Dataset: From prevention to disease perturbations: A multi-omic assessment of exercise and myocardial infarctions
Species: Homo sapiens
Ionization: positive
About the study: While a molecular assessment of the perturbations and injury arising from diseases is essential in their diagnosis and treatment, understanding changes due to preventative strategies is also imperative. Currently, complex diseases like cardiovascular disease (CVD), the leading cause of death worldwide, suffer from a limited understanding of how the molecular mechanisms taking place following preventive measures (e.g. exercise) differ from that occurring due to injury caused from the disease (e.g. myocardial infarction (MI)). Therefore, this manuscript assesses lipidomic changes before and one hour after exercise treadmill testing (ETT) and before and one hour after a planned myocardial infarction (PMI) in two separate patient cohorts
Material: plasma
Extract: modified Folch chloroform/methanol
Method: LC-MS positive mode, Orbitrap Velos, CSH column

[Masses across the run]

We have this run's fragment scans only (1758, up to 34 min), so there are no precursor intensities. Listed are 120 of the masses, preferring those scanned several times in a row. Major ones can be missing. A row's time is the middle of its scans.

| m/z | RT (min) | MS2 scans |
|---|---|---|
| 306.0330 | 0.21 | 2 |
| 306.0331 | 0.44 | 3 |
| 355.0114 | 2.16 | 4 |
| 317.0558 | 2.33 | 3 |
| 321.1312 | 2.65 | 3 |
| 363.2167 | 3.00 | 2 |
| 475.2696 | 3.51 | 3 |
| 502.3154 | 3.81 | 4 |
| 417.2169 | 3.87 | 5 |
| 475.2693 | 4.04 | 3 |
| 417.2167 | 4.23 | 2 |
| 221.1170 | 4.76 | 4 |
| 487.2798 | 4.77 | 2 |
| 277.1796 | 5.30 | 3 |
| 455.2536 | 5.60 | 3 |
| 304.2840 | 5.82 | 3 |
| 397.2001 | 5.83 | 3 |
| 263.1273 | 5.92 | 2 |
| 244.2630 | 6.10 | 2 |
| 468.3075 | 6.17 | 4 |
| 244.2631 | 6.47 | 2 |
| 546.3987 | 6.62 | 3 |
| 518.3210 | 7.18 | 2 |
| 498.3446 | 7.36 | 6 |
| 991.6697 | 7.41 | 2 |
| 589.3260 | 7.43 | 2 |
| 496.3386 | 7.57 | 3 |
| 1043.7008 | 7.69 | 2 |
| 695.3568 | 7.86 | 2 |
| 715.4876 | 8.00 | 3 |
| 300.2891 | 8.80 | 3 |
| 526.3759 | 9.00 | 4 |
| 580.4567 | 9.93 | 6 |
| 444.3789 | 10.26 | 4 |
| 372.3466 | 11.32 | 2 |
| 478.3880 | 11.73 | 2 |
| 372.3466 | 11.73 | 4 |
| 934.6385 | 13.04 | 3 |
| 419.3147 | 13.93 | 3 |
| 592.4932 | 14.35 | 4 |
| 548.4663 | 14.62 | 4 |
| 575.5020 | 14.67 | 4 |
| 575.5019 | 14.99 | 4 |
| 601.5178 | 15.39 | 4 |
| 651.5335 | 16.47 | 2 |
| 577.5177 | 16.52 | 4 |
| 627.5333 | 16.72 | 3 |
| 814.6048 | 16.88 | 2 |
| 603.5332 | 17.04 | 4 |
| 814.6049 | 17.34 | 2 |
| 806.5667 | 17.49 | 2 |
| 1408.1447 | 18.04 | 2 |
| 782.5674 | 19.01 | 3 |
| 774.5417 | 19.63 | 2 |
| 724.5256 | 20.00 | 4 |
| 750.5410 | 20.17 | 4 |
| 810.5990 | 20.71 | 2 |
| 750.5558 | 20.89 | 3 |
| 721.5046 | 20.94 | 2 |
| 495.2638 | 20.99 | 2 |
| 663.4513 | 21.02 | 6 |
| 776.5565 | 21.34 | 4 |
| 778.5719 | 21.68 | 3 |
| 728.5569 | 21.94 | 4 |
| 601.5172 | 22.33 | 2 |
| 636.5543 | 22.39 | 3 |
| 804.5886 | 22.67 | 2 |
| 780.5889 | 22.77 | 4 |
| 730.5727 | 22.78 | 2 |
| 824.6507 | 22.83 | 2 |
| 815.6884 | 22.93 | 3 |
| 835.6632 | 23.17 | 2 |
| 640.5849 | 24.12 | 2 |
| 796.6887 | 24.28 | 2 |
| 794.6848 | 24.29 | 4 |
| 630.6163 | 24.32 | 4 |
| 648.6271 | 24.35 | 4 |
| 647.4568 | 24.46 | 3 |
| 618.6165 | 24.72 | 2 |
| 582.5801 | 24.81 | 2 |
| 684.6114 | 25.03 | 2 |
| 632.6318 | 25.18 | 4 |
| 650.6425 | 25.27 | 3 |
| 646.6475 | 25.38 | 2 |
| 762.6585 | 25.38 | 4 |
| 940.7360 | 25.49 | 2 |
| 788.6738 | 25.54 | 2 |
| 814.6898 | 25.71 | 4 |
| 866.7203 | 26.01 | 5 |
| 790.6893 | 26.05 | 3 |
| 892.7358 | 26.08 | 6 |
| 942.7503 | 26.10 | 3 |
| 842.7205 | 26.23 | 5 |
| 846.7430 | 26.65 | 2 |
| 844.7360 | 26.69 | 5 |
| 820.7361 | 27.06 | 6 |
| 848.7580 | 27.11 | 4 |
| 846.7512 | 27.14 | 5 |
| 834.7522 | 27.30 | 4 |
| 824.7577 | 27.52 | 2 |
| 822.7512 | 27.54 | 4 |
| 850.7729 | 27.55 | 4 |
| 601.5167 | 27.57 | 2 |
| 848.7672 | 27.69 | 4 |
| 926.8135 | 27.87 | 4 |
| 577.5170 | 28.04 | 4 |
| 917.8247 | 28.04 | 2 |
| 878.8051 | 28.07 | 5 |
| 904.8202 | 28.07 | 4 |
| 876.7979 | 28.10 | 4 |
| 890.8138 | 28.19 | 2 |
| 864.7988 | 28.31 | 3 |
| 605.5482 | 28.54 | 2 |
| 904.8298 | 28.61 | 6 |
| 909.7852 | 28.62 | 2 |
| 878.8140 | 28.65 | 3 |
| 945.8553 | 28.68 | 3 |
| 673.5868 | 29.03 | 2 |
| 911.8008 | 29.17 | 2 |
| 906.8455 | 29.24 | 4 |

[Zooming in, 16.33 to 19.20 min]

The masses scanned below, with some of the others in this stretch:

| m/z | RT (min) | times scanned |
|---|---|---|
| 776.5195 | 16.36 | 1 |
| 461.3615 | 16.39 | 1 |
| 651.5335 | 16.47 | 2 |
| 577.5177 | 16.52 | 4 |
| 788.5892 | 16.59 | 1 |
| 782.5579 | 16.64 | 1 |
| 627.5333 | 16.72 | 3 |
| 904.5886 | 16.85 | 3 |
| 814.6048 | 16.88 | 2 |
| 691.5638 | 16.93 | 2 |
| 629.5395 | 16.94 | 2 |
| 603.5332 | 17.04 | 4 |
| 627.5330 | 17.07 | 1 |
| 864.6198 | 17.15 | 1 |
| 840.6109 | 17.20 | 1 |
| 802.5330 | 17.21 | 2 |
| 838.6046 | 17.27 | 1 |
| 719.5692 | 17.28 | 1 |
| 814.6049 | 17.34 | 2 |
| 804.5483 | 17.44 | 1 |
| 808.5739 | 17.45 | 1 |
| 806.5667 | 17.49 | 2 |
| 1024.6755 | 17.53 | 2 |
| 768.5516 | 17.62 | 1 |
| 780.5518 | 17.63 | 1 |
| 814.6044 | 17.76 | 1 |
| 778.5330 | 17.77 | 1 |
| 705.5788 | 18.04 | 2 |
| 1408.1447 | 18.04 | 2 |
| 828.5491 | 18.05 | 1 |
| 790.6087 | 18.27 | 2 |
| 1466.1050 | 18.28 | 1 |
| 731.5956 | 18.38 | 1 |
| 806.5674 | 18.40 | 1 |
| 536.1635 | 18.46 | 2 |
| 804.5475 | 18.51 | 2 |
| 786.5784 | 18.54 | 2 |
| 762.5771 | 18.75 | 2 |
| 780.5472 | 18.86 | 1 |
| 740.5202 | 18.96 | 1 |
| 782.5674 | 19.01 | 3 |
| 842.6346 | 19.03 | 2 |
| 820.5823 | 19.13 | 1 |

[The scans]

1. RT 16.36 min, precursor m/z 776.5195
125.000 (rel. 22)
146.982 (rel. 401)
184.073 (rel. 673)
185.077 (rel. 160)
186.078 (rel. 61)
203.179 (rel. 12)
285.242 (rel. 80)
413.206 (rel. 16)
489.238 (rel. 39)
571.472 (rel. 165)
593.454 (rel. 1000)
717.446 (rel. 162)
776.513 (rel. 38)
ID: A weak lead: PC 34:4, C42H76NO8P, [M+Na]+.
Peak formulas, by exact mass:
  m/z 146.982 C2H5NaO4P+
  m/z 285.242 C17H33O3+
  m/z 571.472 C37H63O4+
  m/z 717.446 C39H67NaO8P+ (C3H9N lost)
  m/z 776.513 C42H76NNaO8P+ precursor

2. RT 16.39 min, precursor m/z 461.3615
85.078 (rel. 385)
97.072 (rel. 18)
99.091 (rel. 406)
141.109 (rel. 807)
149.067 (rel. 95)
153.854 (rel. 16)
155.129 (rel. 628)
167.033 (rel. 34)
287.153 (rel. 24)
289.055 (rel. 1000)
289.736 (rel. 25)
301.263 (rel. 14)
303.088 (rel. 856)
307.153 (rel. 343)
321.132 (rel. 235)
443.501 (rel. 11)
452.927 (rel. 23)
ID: Composition C29H49O4+; not identified further. This scan alone may not settle the call. Much of the strong signal is not assigned to this ion.

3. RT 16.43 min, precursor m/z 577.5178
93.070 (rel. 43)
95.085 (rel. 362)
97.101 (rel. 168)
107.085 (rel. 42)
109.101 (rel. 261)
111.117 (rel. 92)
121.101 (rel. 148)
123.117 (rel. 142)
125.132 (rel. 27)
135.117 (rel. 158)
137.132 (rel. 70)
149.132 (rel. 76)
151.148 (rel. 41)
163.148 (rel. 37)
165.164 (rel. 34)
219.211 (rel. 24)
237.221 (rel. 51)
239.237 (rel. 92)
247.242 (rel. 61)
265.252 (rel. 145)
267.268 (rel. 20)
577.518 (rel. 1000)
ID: Composition C37H69O4+; not identified further. Class: Glycerolipids.
Peak formulas, by exact mass:
  m/z 93.070 C7H9+
  m/z 95.085 C7H11+
  m/z 97.101 C7H13+
  m/z 107.085 C8H11+
  m/z 109.101 C8H13+
  m/z 111.117 C8H15+
  m/z 121.101 C9H13+
  m/z 123.117 C9H15+
  m/z 125.132 C9H17+
  m/z 135.117 C10H15+
  m/z 137.132 C10H17+
  m/z 149.132 C11H17+
  m/z 151.148 C11H19+
  m/z 163.148 C12H19+
  m/z 165.164 C12H21+
  m/z 219.211 C16H27+
  m/z 237.221 C16H29O+
  m/z 239.237 C16H31O+
  m/z 247.242 C18H31+
  m/z 265.252 C18H33O+
  m/z 267.268 C18H35O+
  m/z 577.518 C37H69O4+ precursor

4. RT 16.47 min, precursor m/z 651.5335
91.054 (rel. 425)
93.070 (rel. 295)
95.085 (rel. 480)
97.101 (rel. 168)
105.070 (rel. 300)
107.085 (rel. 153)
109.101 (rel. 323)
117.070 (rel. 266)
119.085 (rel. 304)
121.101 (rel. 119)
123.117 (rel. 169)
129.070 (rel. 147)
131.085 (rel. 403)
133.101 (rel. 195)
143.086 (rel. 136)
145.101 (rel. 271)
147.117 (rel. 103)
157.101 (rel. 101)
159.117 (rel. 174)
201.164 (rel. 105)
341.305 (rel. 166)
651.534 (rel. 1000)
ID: Ion C43H71O4+, likely [M+H-H2O]+ of C43H72O5; structure open. Class: Glycerolipids.
Peak formulas, by exact mass:
  m/z 91.054 C7H7+
  m/z 93.070 C7H9+
  m/z 95.085 C7H11+
  m/z 97.101 C7H13+
  m/z 105.070 C8H9+
  m/z 107.085 C8H11+
  m/z 109.101 C8H13+
  m/z 117.070 C9H9+
  m/z 119.085 C9H11+
  m/z 121.101 C9H13+
  m/z 123.117 C9H15+
  m/z 129.070 C10H9+
  m/z 131.085 C10H11+
  m/z 133.101 C10H13+
  m/z 143.086 C11H11+
  m/z 145.101 C11H13+
  m/z 147.117 C11H15+
  m/z 157.101 C12H13+
  m/z 159.117 C12H15+
  m/z 201.164 C15H21+
  m/z 341.305 C21H41O3+
  m/z 651.534 C43H71O4+ precursor

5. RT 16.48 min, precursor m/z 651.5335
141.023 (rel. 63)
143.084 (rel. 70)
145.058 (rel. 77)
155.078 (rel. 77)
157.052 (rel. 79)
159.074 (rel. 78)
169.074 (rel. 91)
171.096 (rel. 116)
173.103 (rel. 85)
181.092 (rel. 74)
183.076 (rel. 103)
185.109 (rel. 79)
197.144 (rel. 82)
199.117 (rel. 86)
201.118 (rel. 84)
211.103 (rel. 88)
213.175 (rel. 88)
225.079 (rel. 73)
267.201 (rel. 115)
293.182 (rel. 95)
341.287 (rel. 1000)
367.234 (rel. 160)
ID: Composition C43H71O4+; not identified further. This scan alone may not settle the call.

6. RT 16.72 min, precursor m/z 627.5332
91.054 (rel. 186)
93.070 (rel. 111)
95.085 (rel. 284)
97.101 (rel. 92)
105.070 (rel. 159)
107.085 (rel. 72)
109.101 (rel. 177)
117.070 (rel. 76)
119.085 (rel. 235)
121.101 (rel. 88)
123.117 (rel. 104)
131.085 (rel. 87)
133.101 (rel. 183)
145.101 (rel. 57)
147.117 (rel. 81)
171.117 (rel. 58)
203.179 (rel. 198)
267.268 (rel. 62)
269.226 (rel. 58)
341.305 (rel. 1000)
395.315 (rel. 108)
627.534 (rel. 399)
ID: Composition C41H71O4+; not identified further. Class: Glycerolipids.
Peak formulas, by exact mass:
  m/z 91.054 C7H7+
  m/z 93.070 C7H9+
  m/z 95.085 C7H11+
  m/z 97.101 C7H13+
  m/z 105.070 C8H9+
  m/z 107.085 C8H11+
  m/z 109.101 C8H13+
  m/z 117.070 C9H9+
  m/z 119.085 C9H11+
  m/z 121.101 C9H13+
  m/z 123.117 C9H15+
  m/z 131.085 C10H11+
  m/z 133.101 C10H13+
  m/z 145.101 C11H13+
  m/z 147.117 C11H15+
  m/z 171.117 C13H15+
  m/z 203.179 C15H23+
  m/z 267.268 C18H35O+
  m/z 269.226 C20H29+
  m/z 341.305 C21H41O3+
  m/z 395.315 C24H43O4+
  m/z 627.534 C41H71O4+ precursor

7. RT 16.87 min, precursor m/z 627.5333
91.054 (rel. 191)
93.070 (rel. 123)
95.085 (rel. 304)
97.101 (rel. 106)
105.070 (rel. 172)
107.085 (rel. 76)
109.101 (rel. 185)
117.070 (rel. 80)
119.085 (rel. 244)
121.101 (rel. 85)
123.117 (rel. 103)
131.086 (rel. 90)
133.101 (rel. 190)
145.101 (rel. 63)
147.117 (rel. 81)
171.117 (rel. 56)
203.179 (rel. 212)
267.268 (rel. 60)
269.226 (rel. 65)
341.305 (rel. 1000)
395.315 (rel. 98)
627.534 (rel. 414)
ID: Composition C41H71O4+; not identified further. Class: Glycerolipids.
Peak formulas, by exact mass:
  m/z 91.054 C7H7+
  m/z 93.070 C7H9+
  m/z 95.085 C7H11+
  m/z 97.101 C7H13+
  m/z 105.070 C8H9+
  m/z 107.085 C8H11+
  m/z 109.101 C8H13+
  m/z 117.070 C9H9+
  m/z 119.085 C9H11+
  m/z 121.101 C9H13+
  m/z 123.117 C9H15+
  m/z 131.086 C10H11+
  m/z 133.101 C10H13+
  m/z 145.101 C11H13+
  m/z 147.117 C11H15+
  m/z 171.117 C13H15+
  m/z 203.179 C15H23+
  m/z 267.268 C18H35O+
  m/z 269.226 C20H29+
  m/z 341.305 C21H41O3+
  m/z 395.315 C24H43O4+
  m/z 627.534 C41H71O4+ precursor

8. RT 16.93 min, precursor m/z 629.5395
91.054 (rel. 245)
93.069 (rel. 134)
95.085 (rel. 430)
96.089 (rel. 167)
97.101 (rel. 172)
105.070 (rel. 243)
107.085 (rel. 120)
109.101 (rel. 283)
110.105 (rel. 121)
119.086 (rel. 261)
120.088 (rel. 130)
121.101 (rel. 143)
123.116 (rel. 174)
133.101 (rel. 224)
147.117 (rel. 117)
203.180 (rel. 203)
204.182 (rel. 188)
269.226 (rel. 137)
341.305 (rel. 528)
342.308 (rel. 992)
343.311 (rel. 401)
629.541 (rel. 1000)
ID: Best ion formula, uncertain: C41H71O4+. Class: Glycerolipids. The selected precursor is its M+2 isotope peak.

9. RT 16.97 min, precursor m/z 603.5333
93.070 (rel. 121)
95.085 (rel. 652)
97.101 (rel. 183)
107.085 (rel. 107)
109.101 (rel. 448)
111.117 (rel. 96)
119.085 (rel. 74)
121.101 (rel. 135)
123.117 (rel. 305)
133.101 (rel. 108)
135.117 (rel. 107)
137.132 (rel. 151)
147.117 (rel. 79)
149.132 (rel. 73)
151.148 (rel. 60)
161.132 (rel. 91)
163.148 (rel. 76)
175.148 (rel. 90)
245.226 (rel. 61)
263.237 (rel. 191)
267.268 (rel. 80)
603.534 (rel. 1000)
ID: Ion C39H71O4+, likely [M+H-H2O]+ of C39H72O5; structure open. Class: Glycerolipids.
Peak formulas, by exact mass:
  m/z 93.070 C7H9+
  m/z 95.085 C7H11+
  m/z 97.101 C7H13+
  m/z 107.085 C8H11+
  m/z 109.101 C8H13+
  m/z 111.117 C8H15+
  m/z 119.085 C9H11+
  m/z 121.101 C9H13+
  m/z 123.117 C9H15+
  m/z 133.101 C10H13+
  m/z 135.117 C10H15+
  m/z 137.132 C10H17+
  m/z 147.117 C11H15+
  m/z 149.132 C11H17+
  m/z 151.148 C11H19+
  m/z 161.132 C12H17+
  m/z 163.148 C12H19+
  m/z 175.148 C13H19+
  m/z 245.226 C18H29+
  m/z 263.237 C18H31O+
  m/z 267.268 C18H35O+
  m/z 603.534 C39H71O4+ precursor

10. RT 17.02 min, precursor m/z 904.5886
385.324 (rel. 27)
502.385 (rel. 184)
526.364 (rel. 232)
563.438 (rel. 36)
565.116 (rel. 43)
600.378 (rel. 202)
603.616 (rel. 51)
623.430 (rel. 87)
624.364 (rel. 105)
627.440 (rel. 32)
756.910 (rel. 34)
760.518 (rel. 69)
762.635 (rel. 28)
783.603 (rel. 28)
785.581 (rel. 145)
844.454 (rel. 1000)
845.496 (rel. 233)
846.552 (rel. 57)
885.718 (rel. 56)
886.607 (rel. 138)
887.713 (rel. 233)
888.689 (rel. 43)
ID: Best ion formula, uncertain: C47H87NO13P+.

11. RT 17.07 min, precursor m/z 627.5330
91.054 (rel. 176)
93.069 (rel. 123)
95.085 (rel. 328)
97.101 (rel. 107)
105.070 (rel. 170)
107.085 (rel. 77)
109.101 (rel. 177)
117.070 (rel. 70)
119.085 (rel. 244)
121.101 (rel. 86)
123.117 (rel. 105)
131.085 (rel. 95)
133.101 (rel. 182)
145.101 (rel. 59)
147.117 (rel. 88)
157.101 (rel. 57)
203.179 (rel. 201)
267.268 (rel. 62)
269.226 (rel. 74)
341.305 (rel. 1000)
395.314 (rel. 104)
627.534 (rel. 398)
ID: Best ion formula, uncertain: C41H71O4+.
Peak formulas, by exact mass:
  m/z 91.054 C7H7+
  m/z 93.069 C7H9+
  m/z 95.085 C7H11+
  m/z 97.101 C7H13+
  m/z 105.070 C8H9+
  m/z 107.085 C8H11+
  m/z 109.101 C8H13+
  m/z 117.070 C9H9+
  m/z 119.085 C9H11+
  m/z 121.101 C9H13+
  m/z 123.117 C9H15+
  m/z 131.085 C10H11+
  m/z 133.101 C10H13+
  m/z 145.101 C11H13+
  m/z 147.117 C11H15+
  m/z 157.101 C12H13+
  m/z 203.179 C15H23+
  m/z 267.268 C18H35O+
  m/z 269.226 C20H29+
  m/z 341.305 C21H41O3+
  m/z 395.314 C24H43O4+
  m/z 627.534 C41H71O4+ precursor

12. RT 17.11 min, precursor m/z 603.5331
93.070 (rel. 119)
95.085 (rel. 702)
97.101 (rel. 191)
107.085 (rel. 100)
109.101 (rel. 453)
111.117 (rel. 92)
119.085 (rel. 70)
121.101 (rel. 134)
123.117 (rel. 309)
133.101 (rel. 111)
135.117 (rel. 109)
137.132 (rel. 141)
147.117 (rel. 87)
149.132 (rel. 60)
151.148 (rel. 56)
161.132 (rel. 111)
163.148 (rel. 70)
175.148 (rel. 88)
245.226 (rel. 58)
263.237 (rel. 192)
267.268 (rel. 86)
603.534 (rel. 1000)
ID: Ion C39H71O4+, likely [M+H-H2O]+ of C39H72O5; structure open. Class: Glycerolipids.
Peak formulas, by exact mass:
  m/z 93.070 C7H9+
  m/z 95.085 C7H11+
  m/z 97.101 C7H13+
  m/z 107.085 C8H11+
  m/z 109.101 C8H13+
  m/z 111.117 C8H15+
  m/z 119.085 C9H11+
  m/z 121.101 C9H13+
  m/z 123.117 C9H15+
  m/z 133.101 C10H13+
  m/z 135.117 C10H15+
  m/z 137.132 C10H17+
  m/z 147.117 C11H15+
  m/z 149.132 C11H17+
  m/z 151.148 C11H19+
  m/z 161.132 C12H17+
  m/z 163.148 C12H19+
  m/z 175.148 C13H19+
  m/z 245.226 C18H29+
  m/z 263.237 C18H31O+
  m/z 267.268 C18H35O+
  m/z 603.534 C39H71O4+ precursor

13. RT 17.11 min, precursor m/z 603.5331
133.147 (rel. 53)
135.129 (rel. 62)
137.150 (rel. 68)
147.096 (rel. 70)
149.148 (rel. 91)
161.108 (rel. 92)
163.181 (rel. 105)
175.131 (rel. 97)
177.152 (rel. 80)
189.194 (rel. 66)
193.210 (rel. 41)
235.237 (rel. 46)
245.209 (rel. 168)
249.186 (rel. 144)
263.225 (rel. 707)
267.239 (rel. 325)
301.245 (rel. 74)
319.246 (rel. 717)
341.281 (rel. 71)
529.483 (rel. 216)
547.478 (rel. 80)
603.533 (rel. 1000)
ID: Best ion formula, uncertain: C39H71O4+. This scan alone may not settle the call. Much of the strong signal is not assigned to this ion.

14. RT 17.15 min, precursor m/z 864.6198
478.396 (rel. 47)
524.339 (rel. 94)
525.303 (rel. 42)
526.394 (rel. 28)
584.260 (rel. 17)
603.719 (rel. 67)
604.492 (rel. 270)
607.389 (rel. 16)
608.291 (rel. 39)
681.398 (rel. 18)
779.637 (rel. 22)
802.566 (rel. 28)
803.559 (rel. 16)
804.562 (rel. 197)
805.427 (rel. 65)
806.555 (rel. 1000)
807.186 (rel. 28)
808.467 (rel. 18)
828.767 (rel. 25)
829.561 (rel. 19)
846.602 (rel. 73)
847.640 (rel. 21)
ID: Best ion formula, uncertain: C46H90NO11S+. This scan alone may not settle the call.
Peak formulas, by exact mass:
  m/z 804.562 C43H82NO10S+ (C3H8O lost)

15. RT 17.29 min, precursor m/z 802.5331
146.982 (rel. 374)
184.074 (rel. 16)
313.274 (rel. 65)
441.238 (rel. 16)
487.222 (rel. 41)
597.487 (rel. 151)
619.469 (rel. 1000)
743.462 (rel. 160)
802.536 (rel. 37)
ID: Ion C44H78NNaO8P+, likely [M+Na]+ of C44H78NO8P; structure open. Class: Glycerophospholipids.
Peak formulas, by exact mass:
  m/z 146.982 C2H5NaO4P+
  m/z 313.274 C19H37O3+
  m/z 487.222 C25H37NaO6P+
  m/z 597.487 C39H65O4+
  m/z 743.462 C41H69NaO8P+ (C3H9N lost)
  m/z 802.536 C44H78NNaO8P+ precursor

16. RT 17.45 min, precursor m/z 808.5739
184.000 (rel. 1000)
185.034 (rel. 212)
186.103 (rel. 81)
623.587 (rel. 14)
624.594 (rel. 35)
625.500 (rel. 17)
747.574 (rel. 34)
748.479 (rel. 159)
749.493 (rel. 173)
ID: A weak lead: PC 38:6, C46H80NO8P, [M+H]+. The selected precursor is its M+2 isotope peak.

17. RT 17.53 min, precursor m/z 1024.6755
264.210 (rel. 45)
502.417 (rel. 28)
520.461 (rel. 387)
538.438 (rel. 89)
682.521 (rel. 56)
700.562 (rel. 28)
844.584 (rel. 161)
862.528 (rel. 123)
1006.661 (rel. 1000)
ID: Best ion formula, uncertain: C52H98NO18+. This scan alone may not settle the call.

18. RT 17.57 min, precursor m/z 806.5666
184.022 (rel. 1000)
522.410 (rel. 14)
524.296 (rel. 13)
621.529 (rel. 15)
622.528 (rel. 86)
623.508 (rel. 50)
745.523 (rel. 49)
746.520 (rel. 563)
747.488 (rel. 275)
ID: Best ion formula, uncertain: C46H81NO8P+. This scan alone may not settle the call.

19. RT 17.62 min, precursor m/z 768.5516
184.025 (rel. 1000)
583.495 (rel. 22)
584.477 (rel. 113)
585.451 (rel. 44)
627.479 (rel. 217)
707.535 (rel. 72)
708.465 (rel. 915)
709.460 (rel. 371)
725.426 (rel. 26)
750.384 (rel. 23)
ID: Best ion formula, uncertain: C43H79NO8P+. This scan alone may not settle the call.

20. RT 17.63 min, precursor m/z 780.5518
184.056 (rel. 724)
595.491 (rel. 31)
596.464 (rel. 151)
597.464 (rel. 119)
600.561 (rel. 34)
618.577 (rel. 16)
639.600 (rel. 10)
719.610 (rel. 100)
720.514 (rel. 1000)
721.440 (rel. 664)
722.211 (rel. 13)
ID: Best ion formula, uncertain: C44H79NO8P+. Much of the strong signal is not assigned to this ion.

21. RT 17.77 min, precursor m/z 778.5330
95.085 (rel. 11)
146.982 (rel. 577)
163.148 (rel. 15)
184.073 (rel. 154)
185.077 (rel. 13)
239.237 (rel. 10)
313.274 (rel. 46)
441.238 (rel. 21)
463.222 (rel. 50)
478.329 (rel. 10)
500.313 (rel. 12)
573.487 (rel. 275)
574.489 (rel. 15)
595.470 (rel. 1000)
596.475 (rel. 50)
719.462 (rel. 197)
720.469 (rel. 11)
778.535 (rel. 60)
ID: Best ion formula, uncertain: C42H78NNaO8P+. Class: Glycerophospholipids.
Peak formulas, by exact mass:
  m/z 146.982 C2H5NaO4P+
  m/z 313.274 C19H37O3+
  m/z 463.222 C23H37NaO6P+
  m/z 573.487 C37H65O4+
  m/z 719.462 C39H69NaO8P+ (C3H9N lost)
  m/z 778.535 C42H78NNaO8P+ precursor

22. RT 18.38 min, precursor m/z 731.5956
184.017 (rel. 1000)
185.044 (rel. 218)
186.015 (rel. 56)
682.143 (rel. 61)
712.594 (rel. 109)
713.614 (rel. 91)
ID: Best ion formula, uncertain: C41H82N2O6P+. The selected precursor is its M+2 isotope peak.

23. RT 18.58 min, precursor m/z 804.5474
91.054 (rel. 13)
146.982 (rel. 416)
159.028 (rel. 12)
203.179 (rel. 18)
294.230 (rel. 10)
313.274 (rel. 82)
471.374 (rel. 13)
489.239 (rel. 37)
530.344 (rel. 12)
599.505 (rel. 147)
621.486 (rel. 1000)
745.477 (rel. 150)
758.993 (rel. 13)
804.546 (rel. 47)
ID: Ion C44H80NNaO8P+, likely [M+Na]+ of C44H80NO8P; structure open. Class: Glycerophospholipids.
Peak formulas, by exact mass:
  m/z 146.982 C2H5NaO4P+
  m/z 313.274 C19H37O3+
  m/z 745.477 C41H71NaO8P+ (C3H9N lost)
  m/z 804.546 C44H80NNaO8P+ precursor

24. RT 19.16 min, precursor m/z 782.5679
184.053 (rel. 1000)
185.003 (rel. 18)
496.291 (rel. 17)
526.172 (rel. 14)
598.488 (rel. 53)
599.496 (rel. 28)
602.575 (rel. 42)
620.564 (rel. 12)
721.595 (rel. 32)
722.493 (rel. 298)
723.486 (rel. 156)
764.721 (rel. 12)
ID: Composition C44H81NO8P+; not identified further.

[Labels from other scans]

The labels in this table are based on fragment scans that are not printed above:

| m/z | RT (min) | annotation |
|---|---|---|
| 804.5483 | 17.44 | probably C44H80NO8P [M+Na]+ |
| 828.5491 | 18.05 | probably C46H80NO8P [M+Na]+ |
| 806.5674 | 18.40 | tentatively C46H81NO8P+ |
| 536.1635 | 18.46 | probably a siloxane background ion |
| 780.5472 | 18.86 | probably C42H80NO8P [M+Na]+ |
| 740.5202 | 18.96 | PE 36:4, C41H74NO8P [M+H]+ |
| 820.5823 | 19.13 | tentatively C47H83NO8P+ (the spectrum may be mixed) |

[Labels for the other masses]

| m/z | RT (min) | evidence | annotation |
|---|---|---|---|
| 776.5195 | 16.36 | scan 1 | tentatively PC 34:4, C42H76NO8P [M+Na]+ |
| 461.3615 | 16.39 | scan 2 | probably C29H49O4+ (the spectrum may be mixed) |
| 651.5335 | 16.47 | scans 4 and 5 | probably C43H72O5 [M+H-H2O]+ |
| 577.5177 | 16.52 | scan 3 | C37H69O4+ |
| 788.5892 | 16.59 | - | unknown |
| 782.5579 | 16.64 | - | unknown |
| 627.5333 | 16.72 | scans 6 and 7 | C41H71O4+ |
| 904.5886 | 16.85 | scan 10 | tentatively C47H87NO13P+ |
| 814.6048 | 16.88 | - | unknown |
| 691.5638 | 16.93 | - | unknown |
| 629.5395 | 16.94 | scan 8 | perhaps an isotope peak of C41H71O4+ |
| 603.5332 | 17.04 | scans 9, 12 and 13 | probably C39H72O5 [M+H-H2O]+ |
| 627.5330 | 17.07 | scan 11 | tentatively C41H71O4+ |
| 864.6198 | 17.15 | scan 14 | tentatively C46H90NO11S+ |
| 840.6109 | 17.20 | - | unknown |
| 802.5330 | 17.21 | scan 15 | probably C44H78NO8P [M+Na]+ |
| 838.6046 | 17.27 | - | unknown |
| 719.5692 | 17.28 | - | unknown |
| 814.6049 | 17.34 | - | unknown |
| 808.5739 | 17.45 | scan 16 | perhaps an isotope peak of C46H81NO8P+ |
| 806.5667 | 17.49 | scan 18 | tentatively C46H81NO8P+ |
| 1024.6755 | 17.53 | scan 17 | tentatively C52H98NO18+ |
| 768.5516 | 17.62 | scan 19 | tentatively C43H79NO8P+ |
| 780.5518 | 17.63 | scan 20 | tentatively C44H79NO8P+ (the spectrum may be mixed) |
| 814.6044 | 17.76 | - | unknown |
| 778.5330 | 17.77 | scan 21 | tentatively C42H78NNaO8P+ |
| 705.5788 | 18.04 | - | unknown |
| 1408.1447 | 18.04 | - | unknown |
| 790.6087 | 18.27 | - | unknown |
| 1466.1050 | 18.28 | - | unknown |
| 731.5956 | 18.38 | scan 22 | perhaps an isotope peak of C41H82N2O6P+ |
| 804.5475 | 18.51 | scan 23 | probably C44H80NO8P [M+Na]+ |
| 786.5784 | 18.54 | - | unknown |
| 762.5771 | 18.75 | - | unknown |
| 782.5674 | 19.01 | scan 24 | C44H81NO8P+ |
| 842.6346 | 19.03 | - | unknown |